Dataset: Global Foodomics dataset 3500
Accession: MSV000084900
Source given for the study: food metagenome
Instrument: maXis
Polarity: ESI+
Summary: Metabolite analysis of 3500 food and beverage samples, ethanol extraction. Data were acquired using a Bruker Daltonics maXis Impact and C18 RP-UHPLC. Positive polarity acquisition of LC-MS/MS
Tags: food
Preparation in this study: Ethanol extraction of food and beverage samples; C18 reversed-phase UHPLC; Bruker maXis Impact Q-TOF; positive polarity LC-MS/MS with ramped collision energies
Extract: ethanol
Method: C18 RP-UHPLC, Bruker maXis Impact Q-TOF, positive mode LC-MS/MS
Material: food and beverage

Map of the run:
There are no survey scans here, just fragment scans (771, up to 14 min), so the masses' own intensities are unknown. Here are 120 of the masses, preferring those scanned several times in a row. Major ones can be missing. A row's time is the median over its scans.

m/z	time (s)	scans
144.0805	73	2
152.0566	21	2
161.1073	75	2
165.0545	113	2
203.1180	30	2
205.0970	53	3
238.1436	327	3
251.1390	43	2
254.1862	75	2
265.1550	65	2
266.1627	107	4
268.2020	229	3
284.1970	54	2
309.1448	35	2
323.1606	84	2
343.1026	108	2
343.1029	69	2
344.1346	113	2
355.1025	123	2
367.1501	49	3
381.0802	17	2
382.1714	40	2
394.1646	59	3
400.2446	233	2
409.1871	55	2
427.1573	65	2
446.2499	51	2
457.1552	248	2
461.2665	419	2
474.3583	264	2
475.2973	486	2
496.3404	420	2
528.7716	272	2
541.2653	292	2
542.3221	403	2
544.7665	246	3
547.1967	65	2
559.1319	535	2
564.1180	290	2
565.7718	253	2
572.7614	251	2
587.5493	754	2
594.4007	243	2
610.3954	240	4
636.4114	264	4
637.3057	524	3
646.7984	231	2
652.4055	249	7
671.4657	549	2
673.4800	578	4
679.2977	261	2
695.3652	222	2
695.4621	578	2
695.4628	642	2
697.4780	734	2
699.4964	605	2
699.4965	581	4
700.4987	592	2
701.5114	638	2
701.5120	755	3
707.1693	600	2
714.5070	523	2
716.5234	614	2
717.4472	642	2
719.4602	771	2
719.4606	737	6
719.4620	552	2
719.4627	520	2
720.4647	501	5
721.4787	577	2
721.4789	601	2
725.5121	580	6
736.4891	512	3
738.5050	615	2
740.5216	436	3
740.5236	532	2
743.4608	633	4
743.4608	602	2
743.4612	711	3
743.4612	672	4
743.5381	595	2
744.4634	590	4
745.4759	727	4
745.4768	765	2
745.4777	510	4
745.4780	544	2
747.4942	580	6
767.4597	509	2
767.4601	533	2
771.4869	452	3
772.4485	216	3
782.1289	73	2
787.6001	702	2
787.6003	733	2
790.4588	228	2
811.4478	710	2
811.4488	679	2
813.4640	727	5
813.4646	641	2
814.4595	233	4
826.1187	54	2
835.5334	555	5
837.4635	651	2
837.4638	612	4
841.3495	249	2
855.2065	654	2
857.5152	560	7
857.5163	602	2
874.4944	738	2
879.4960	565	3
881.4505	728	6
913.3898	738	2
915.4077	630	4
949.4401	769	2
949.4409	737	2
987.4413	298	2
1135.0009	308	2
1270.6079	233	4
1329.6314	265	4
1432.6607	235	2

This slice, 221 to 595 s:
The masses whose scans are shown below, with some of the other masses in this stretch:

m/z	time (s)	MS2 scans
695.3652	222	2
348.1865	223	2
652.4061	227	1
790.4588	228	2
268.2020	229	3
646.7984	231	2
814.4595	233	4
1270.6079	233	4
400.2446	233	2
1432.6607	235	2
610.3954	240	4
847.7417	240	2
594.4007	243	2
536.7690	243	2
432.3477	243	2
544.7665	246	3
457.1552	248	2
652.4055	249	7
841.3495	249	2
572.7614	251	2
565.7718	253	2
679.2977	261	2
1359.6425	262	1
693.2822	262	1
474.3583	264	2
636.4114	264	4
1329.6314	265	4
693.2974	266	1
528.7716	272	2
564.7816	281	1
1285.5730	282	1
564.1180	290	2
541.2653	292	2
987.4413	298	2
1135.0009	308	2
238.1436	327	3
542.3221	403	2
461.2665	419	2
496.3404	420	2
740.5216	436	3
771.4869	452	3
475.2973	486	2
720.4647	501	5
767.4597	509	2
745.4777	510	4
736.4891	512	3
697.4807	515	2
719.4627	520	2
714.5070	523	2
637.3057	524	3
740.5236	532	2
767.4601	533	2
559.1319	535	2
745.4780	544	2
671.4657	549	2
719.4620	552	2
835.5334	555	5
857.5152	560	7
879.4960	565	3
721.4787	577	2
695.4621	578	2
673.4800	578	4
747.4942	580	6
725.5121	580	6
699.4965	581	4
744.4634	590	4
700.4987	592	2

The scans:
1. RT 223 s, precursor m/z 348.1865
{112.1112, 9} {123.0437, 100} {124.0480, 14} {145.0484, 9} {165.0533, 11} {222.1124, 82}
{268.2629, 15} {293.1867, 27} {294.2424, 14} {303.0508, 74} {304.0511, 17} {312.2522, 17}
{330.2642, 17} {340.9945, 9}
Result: By mass alone: 123.0437 C7H7O2+.

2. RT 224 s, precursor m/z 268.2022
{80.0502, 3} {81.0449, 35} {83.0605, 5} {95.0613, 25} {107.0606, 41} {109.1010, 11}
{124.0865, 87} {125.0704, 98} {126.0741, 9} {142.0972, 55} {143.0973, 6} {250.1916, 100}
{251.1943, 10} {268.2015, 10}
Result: [M+H]+ of C14H25N3O2; best candidate, uncertain: CCCCCCCC(=O)NC(CO)Cc1cnc[nH]1. Confidence 0.64. Likely class: Fatty Acyls.
Possible structures for C14H25N3O2 [M+H]+ (probability):
- CCCCCCCC(=O)NC(CO)Cc1cnc[nH]1 (0.64)
- other (0.36)
Peak assignments:
- 81.0449: C4H5N2+
- 83.0605: C4H7N2+
- 107.0606: C6H7N2+
- 109.1010: C8H13+
- 124.0865: C6H10N3+
- 125.0704: C6H9N2O+
- 142.0972: C6H12N3O+
- 250.1916: C14H24N3O+
- 268.2015: C14H26N3O2+ (precursor)

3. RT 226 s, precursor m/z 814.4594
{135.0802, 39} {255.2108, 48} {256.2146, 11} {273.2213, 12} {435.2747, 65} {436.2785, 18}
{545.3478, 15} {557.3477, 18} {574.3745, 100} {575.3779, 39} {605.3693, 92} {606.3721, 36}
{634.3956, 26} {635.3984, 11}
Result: Mass differences fit C6H12O6 to 634.3956. By mass alone: 135.0802 C9H11O+.

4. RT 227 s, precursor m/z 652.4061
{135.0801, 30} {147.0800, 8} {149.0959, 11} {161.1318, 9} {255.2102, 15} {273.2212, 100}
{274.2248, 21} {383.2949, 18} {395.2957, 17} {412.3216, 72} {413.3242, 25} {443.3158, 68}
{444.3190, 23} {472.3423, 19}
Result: Ion formula probably C35H58NO10+. Confidence 0.59.
Peak assignments:
- 135.0801: C9H11O+
- 147.0800: C10H11O+
- 149.0959: C10H13O+
- 161.1318: C12H17+
- 255.2102: C19H27+
- 273.2212: C19H29O+
- 383.2949: C26H39O2+
- 412.3216: C27H42NO2+
- 443.3158: C28H43O4+
- 472.3423: C29H46NO4+

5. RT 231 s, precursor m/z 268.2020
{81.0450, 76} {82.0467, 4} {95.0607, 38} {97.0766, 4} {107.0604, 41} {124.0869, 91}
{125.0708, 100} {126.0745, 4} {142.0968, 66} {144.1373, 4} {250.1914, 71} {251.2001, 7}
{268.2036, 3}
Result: [M+H]+ of C14H25N3O2; best candidate, uncertain: CCCCCCCC(=O)NC(CO)Cc1cnc[nH]1. Confidence 0.64.
Possible structures for C14H25N3O2 [M+H]+ (probability):
- CCCCCCCC(=O)NC(CO)Cc1cnc[nH]1 (0.64)
- other (0.36)
Peak assignments:
- 81.0450: C4H5N2+
- 95.0607: C5H7N2+
- 97.0766: C5H9N2+
- 107.0604: C6H7N2+
- 124.0869: C6H10N3+
- 125.0708: C6H9N2O+
- 142.0968: C6H12N3O+
- 144.1373: C8H18NO+
- 250.1914: C14H24N3O+
- 268.2036: C14H26N3O2+ (precursor)

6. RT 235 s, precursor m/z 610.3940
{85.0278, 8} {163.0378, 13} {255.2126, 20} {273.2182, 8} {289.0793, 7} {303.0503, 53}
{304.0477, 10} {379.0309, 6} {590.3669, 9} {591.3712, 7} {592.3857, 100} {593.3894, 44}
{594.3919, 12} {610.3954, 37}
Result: C33H56NO9+; most likely C33H55NO9 as [M+H]+. No structure assigned. Confidence 0.88. Likely class: Steroids and steroid derivatives.
Possible structures for C33H55NO9 [M+H]+ (probability):
- CC1C2C(CC3C4CCC5CC(OC6OC(CO)C(O)C(O)C6O)CCC5(C)C4CCC32C)OC12NCC(CO)CC2O (in silico) (0.18)
- other (0.82)
Peak assignments:
- 85.0278: C4H5O2+
- 163.0378: C9H7O3+
- 303.0503: C15H11O7+
- 592.3857: C33H54NO8+
- 610.3954: C33H56NO9+ (precursor)

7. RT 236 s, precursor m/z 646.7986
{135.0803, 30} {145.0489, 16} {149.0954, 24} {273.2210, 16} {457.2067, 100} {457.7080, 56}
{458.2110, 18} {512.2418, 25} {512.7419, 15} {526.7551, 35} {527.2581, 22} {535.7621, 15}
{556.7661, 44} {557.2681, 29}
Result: By mass alone: 135.0803 C9H11O+.

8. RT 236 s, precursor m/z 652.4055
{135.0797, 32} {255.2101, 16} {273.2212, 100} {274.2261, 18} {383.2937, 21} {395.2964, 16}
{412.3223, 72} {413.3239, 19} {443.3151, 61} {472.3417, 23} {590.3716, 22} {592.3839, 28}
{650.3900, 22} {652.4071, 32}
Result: Ion formula probably C35H58NO10+. Confidence 0.59.
Peak assignments:
- 135.0797: C9H11O+
- 255.2101: C19H27+
- 273.2212: C19H29O+
- 383.2937: C26H39O2+
- 443.3151: C28H43O4+
- 472.3417: C29H46NO4+
- 592.3839: C33H54NO8+
- 652.4071: C35H58NO10+ (precursor)

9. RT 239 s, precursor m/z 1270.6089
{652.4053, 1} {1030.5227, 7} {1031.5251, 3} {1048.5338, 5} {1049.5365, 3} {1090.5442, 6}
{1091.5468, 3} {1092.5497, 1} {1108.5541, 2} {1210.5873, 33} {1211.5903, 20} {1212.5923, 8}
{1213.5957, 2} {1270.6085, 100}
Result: C58H96NO29+; most likely C58H95NO29 as [M+H]+. No structure assigned. Confidence 0.89. Likely class: Steroids and steroid derivatives.
Possible structures for C58H95NO29 [M+H]+ (probability):
- Esculeoside A, CC(=O)OC1CC(COC2OC(CO)C(O)C(O)C2O)CNC12OC1CC3C4CCC5CC(OC6OC(CO)C(OC7OC(CO)C(O)C(OC8OCC(O)C(O)C8O)C7OC7OC(CO)C(O)C(O)C7O)C(O)C6O)CCC5(C)C4CCC3(C)C1C2C (0.47)
- CC(=O)OC1C(OC2OC(CO)C(O)C(O)C2O)C(C)CNC12OC1CC3C4CCC5CC(OC6OC(CO)C(OC7OC(CO)C(O)C(OC8OCC(O)C(O)C8O)C7OC7OC(CO)C(O)C(O)C7O)C(O)C6O)CCC5(C)C4CCC3(C)C1C2C (0.09)
- CC(=O)OC1CC(COC2OC(CO)C(O)C(O)C2O)CNC12OC1CC3C4CCC5CC(OC6OC(CO)C(OC7OC(CO)C(OC8OCC(O)C(O)C8O)C(O)C7OC7OC(CO)C(O)C(O)C7O)C(O)C6O)CCC5(C)C4CCC3(C)C1C2C (0.09)
- CC(=O)OC1CC(COC2OC(CO)C(O)C(O)C2O)CNC12OC1CC3C4CCC5CC(OC6OC(CO)C(OC7OC(CO)C(O)C(O)C7OC7OC(CO)C(O)C(OC8OCC(O)C(O)C8O)C7O)C(O)C6O)CCC5(C)C4CCC3(C)C1C2C (0.06)
- other (0.29)
Peak assignments:
- 1031.5251: C47H83O24+
- 1049.5365: C47H85O25+
- 1090.5442: C52H84NO23+
- 1091.5468: C49H87O26+
- 1108.5541: C52H86NO24+
- 1210.5873: C56H92NO27+
- 1211.5903: C56H93NO27+•
- 1270.6085: C58H96NO29+ (precursor)

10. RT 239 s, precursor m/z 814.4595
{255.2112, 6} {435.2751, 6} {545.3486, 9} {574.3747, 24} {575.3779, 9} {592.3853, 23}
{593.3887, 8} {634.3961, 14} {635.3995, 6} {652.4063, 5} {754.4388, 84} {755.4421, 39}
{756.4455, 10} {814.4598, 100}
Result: Mass differences fit C2H4O2 to 754.4388, C6H12O6 to 634.3961.

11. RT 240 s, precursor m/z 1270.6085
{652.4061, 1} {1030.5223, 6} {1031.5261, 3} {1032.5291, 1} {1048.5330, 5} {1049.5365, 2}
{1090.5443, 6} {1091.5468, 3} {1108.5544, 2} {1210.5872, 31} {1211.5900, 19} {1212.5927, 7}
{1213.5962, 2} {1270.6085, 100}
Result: C58H96NO29+; most likely C58H95NO29 as [M+H]+. No structure assigned. Confidence 0.89.
Possible structures for C58H95NO29 [M+H]+ (probability):
- Esculeoside A, CC(=O)OC1CC(COC2OC(CO)C(O)C(O)C2O)CNC12OC1CC3C4CCC5CC(OC6OC(CO)C(OC7OC(CO)C(O)C(OC8OCC(O)C(O)C8O)C7OC7OC(CO)C(O)C(O)C7O)C(O)C6O)CCC5(C)C4CCC3(C)C1C2C (0.47)
- CC(=O)OC1C(OC2OC(CO)C(O)C(O)C2O)C(C)CNC12OC1CC3C4CCC5CC(OC6OC(CO)C(OC7OC(CO)C(O)C(OC8OCC(O)C(O)C8O)C7OC7OC(CO)C(O)C(O)C7O)C(O)C6O)CCC5(C)C4CCC3(C)C1C2C (0.09)
- CC(=O)OC1CC(COC2OC(CO)C(O)C(O)C2O)CNC12OC1CC3C4CCC5CC(OC6OC(CO)C(OC7OC(CO)C(OC8OCC(O)C(O)C8O)C(O)C7OC7OC(CO)C(O)C(O)C7O)C(O)C6O)CCC5(C)C4CCC3(C)C1C2C (0.09)
- CC(=O)OC1CC(COC2OC(CO)C(O)C(O)C2O)CNC12OC1CC3C4CCC5CC(OC6OC(CO)C(OC7OC(CO)C(O)C(O)C7OC7OC(CO)C(O)C(OC8OCC(O)C(O)C8O)C7O)C(O)C6O)CCC5(C)C4CCC3(C)C1C2C (0.06)
- other (0.29)
Peak assignments:
- 1030.5223: C50H80NO21+
- 1031.5261: C47H83O24+
- 1048.5330: C50H82NO22+
- 1049.5365: C47H85O25+
- 1090.5443: C52H84NO23+
- 1091.5468: C49H87O26+
- 1108.5544: C52H86NO24+
- 1210.5872: C56H92NO27+
- 1211.5900: C56H93NO27+•
- 1270.6085: C58H96NO29+ (precursor)

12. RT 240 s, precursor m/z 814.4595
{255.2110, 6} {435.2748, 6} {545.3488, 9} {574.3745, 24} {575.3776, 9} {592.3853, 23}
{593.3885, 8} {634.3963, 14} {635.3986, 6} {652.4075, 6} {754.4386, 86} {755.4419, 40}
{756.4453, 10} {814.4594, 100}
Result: Mass differences fit C2H4O2 to 754.4386, C6H12O6 to 634.3963.

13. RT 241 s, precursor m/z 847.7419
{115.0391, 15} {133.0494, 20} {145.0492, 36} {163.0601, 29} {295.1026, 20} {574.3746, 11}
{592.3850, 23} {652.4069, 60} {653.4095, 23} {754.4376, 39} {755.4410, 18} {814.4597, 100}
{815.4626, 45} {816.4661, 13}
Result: By mass alone: 163.0601 C6H11O5+, 145.0492 C6H9O4+, 133.0494 C5H9O4+, 115.0391 C5H7O3+. Possible markers: 163.0601 (hexose oxonium).

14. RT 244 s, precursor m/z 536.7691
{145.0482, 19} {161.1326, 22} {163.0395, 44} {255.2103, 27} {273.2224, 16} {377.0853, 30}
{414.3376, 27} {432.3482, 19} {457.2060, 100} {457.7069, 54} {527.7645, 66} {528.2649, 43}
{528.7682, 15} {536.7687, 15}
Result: By mass alone: 161.1326 C12H17+.

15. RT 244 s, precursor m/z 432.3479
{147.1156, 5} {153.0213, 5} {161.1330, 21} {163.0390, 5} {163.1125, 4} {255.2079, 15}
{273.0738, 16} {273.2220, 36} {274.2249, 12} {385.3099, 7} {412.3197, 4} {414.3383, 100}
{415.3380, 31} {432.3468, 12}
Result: Composition C27H46NO3+; not identified further. This scan alone may not settle the call.

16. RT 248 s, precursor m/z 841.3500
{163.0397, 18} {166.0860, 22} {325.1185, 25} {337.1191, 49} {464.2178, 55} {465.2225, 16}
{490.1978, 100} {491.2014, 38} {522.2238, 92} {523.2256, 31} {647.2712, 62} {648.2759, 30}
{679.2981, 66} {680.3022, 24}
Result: C41H53N4O15+; most likely C41H52N4O15 as [M+H]+. No structure assigned. Confidence 0.71.
Possible structures for C41H52N4O15 [M+H]+ (probability):
- COC(=O)C1C(=O)c2c([nH]c(Cc3[nH]c(C=O)c(C)c3CCOC3OC(CO)C(O)C(O)C3O)c2C)C1c1[nH]c(CC2NC(=O)C(C(O)CO)=C2C)c(C)c1CCC(=O)O (0.28)
- other (0.72)
Peak assignments:
- 163.0397: C9H7O3+
- 166.0860: C9H12NO2+
- 325.1185: C18H17N2O4+
- 337.1191: C7H21N4O11+
- 464.2178: C26H30N3O5+
- 522.2238: C28H32N3O7+

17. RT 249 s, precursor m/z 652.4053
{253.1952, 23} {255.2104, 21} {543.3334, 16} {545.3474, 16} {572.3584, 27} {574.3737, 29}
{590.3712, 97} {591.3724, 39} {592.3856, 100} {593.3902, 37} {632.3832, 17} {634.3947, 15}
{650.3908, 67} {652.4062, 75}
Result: C35H58NO10+; most likely C35H57NO10 as [M+H]+. No structure assigned. This scan alone may not settle the call. Confidence 0.80.
Possible structures for C35H57NO10 [M+H]+ (probability):
- CC(=O)OC1CC(CO)CNC12OC1CC3C4CCC5CC(OC6OC(CO)C(O)C(O)C6O)CCC5(C)C4CCC3(C)C1C2C (in silico) (0.15)
- other (0.85)
Peak assignments:
- 253.1952: C19H25+
- 255.2104: C19H27+
- 545.3474: C32H49O7+
- 572.3584: C33H50NO7+
- 574.3737: C33H52NO7+
- 592.3856: C33H54NO8+
- 634.3947: C35H56NO9+
- 652.4062: C35H58NO10+ (precursor)

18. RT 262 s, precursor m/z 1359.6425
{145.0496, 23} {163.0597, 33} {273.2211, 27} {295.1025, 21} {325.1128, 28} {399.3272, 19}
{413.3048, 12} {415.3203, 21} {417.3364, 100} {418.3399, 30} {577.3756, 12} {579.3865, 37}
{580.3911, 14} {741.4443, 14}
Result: By mass alone: 163.0597 C6H11O5+, 145.0496 C6H9O4+. Possible markers: 163.0597 (hexose oxonium).

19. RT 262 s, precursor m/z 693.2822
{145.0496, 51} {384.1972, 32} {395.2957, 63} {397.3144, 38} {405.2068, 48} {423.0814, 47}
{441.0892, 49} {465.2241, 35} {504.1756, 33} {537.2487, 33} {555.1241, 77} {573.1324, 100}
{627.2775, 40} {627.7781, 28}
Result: By mass alone: 145.0496 C6H9O4+.

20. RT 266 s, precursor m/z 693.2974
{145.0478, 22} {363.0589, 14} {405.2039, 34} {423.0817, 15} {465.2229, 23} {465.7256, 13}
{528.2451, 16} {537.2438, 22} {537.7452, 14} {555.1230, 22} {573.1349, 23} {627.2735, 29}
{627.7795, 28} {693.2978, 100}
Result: No annotation.

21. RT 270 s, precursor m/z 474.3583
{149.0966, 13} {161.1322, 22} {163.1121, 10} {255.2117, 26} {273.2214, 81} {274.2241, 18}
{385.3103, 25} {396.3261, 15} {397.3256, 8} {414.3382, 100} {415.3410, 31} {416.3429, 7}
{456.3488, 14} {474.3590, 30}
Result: Composition C29H48NO4+; not identified further.

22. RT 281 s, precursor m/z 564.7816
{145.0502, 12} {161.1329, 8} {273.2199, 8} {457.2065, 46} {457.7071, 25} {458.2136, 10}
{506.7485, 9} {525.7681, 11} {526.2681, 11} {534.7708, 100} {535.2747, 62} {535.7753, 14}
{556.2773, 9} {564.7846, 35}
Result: Mass differences fit CH2O to 534.7708.

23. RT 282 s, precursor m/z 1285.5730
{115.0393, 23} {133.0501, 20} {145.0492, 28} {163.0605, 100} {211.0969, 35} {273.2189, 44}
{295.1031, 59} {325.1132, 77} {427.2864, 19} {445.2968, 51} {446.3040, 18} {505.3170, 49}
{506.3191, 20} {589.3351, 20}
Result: Ion formula probably C56H94NaO31+. Another ion of the same compound would help confirm this. Confidence 0.73.
Peak assignments:
- 115.0393: C5H7O3+
- 133.0501: C5H9O4+
- 145.0492: C6H9O4+
- 163.0605: C6H11O5+
- 211.0969: C11H15O4+
- 273.2189: C17H30NaO+
- 325.1132: C12H21O10+
- 505.3170: C29H45O7+

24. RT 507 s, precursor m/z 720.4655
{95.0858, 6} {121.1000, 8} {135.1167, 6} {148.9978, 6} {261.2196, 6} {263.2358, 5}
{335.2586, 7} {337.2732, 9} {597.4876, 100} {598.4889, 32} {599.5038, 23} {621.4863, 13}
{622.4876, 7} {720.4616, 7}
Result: By mass alone: 135.1167 C10H15+, 95.0858 C7H11+.

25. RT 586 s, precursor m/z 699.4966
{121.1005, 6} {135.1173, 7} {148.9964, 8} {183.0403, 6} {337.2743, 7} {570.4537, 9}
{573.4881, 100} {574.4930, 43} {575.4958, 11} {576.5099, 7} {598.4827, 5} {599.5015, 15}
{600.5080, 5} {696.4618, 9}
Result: [M+H]+ of C39H71O8P; a weak lead is CCC=CCC=CCC=CCCCCCCCC(=O)OC(COC(=O)CCCCCCCCCCCCCCC)COP(=O)(O)OCC or something close to it. Confidence 0.65. Likely class: Glycerophospholipids.
Peak assignments:
- 121.1005: C9H13+
- 135.1173: C10H15+
- 337.2743: C21H37O3+
- 573.4881: C37H65O4+
- 599.5015: C39H67O4+

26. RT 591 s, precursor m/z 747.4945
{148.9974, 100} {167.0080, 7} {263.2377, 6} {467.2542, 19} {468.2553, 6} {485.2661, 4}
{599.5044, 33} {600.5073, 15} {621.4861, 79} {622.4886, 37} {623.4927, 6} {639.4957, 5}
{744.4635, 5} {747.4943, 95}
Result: [M+Na]+ of C41H73O8P; a weak lead is CCCCCC=CCC=CCCCCCCCC(=O)OCC(COP(=O)(O)OCC)OC(=O)CCCCCCCC=CCC=CCCCCC or something close to it. Confidence 0.52.
Peak assignments:
- 148.9974: C2H7NaO4P+
- 167.0080: C2H9NaO5P+
- 599.5044: C39H67O4+
- 747.4943: C41H73NaO8P+ (precursor)

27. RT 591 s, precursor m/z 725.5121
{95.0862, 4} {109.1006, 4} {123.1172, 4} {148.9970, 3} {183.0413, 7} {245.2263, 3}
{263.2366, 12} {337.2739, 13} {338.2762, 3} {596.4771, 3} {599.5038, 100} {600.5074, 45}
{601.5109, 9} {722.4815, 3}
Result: Appears at about the same time as scan 26, and together they fit one molecule, C41H73O8P, as [M+Na]+ there and [M+H]+ here. So this ion is probably C41H74O8P+.
Peak assignments:
- 95.0862: C7H11+
- 123.1172: C9H15+
- 183.0413: C5H12O5P+
- 263.2366: C18H31O+
- 337.2739: C21H37O3+
- 599.5038: C39H67O4+

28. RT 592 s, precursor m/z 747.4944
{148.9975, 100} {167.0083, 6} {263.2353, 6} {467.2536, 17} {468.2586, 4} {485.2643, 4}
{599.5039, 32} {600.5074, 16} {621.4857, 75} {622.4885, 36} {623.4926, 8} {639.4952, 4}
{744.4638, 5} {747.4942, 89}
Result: [M+Na]+ of C41H73O8P; a weak lead is CCCCCC=CCC=CCCCCCCCC(=O)OCC(COP(=O)(O)OCC)OC(=O)CCCCCCCC=CCC=CCCCCC or something close to it. Confidence 0.52.
Peak assignments:
- 148.9975: C2H7NaO4P+
- 167.0083: C2H9NaO5P+
- 599.5039: C39H67O4+
- 747.4942: C41H73NaO8P+ (precursor)

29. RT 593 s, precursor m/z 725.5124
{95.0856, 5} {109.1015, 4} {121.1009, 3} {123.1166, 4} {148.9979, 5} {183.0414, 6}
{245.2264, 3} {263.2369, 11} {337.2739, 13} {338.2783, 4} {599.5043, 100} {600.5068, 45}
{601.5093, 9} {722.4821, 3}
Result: Appears at about the same time as scan 26, and the two masses fit one molecule, C41H73O8P, as [M+Na]+ there and [M+H]+ here. That would make the ion C41H74O8P+.
Peak assignments:
- 95.0856: C7H11+
- 109.1015: C8H13+
- 123.1166: C9H15+
- 183.0414: C5H12O5P+
- 263.2369: C18H31O+
- 337.2739: C21H37O3+
- 599.5043: C39H67O4+

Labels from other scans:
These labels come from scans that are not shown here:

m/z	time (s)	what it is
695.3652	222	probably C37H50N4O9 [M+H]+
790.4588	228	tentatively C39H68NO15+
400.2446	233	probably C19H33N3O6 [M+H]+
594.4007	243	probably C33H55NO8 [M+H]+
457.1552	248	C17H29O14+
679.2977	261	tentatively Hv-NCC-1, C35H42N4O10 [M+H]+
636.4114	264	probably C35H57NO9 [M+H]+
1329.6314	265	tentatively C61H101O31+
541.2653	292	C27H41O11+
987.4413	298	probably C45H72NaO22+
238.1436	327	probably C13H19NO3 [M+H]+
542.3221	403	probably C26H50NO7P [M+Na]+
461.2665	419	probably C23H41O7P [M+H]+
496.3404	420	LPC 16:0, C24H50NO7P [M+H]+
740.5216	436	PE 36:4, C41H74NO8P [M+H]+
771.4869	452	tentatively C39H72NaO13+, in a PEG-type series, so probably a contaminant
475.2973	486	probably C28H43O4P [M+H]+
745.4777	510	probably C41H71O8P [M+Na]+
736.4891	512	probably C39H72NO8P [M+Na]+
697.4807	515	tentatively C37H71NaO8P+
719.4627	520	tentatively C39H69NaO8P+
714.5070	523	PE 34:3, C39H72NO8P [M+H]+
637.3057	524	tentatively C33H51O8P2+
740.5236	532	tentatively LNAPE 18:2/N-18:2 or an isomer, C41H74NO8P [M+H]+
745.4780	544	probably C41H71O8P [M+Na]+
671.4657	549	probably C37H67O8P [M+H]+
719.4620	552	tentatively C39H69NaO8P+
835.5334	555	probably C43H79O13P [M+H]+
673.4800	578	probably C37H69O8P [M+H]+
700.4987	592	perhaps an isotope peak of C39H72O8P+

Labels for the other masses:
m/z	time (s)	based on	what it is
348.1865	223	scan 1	unknown
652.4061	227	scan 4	tentatively C35H58NO10+
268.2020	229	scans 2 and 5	tentatively CCCCCCCC(=O)NC(CO)Cc1cnc[nH]1, C14H25N3O2 [M+H]+
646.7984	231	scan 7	unknown
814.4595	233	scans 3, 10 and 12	unknown
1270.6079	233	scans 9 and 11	probably C58H95NO29 [M+H]+
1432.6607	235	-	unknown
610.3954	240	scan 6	probably C33H55NO9 [M+H]+
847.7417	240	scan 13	unknown
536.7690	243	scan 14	unknown
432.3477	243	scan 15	probably C27H46NO3+
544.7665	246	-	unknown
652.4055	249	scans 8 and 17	probably C35H57NO10 [M+H]+
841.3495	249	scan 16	probably C41H52N4O15 [M+H]+
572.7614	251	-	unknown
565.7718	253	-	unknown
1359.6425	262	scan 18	unknown
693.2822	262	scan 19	unknown
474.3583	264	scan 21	probably C29H48NO4+
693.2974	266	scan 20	unknown
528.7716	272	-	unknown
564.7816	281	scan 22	unknown
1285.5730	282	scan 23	tentatively C56H94NaO31+
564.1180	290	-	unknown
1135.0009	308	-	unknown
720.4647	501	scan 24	unknown
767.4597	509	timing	probably [M+2Na-H]+ of the molecule that gives 745.4777 (C41H71O8P)
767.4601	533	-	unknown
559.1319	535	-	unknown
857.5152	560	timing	probably [M+Na]+ of the molecule that gives 835.5334 (C43H79O13P)
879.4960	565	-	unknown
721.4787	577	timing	probably [M+Na]+ of the molecule that gives 699.4965 (C39H71O8P)
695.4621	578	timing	probably [M+Na]+ of the molecule that gives 673.4800 (C37H69O8P)
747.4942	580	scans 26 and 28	tentatively CCCCCC=CCC=CCCCCCCCC(=O)OCC(COP(=O)(O)OCC)OC(=O)CCCCCCCC=CCC=CCCCCC or an isomer, C41H73O8P [M+Na]+
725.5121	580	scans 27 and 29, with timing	probably [M+H]+ of the molecule that gives 747.4942 (C41H73O8P)
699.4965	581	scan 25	tentatively CCC=CCC=CCC=CCCCCCCCC(=O)OC(COC(=O)CCCCCCCCCCCCCCC)COP(=O)(O)OCC or an isomer, C39H71O8P [M+H]+
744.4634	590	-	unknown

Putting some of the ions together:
- At 510 s, 2 masses probably come from one molecule, C41H71O8P: 745.4777 [M+Na]+ and 767.4597 [M+2Na-H]+.
- At 555 s, 2 masses probably come from one molecule, C43H79O13P: 835.5334 [M+H]+ and 857.5152 [M+Na]+.
- At 578 s, 2 masses probably come from one molecule, C37H69O8P: 673.4800 [M+H]+ and 695.4621 [M+Na]+.
- At 580 s, 2 masses probably come from one molecule, tentatively CCCCCC=CCC=CCCCCCCCC(=O)OCC(COP(=O)(O)OCC)OC(=O)CCCCCCCC=CCC=CCCCCC or an isomer (C41H73O8P): 747.4942 [M+Na]+ and 725.5121 [M+H]+.
- At 581 s, 2 masses probably come from one molecule, tentatively CCC=CCC=CCC=CCCCCCCCC(=O)OC(COC(=O)CCCCCCCCCCCCCCC)COP(=O)(O)OCC or an isomer (C39H71O8P): 699.4965 [M+H]+ and 721.4787 [M+Na]+.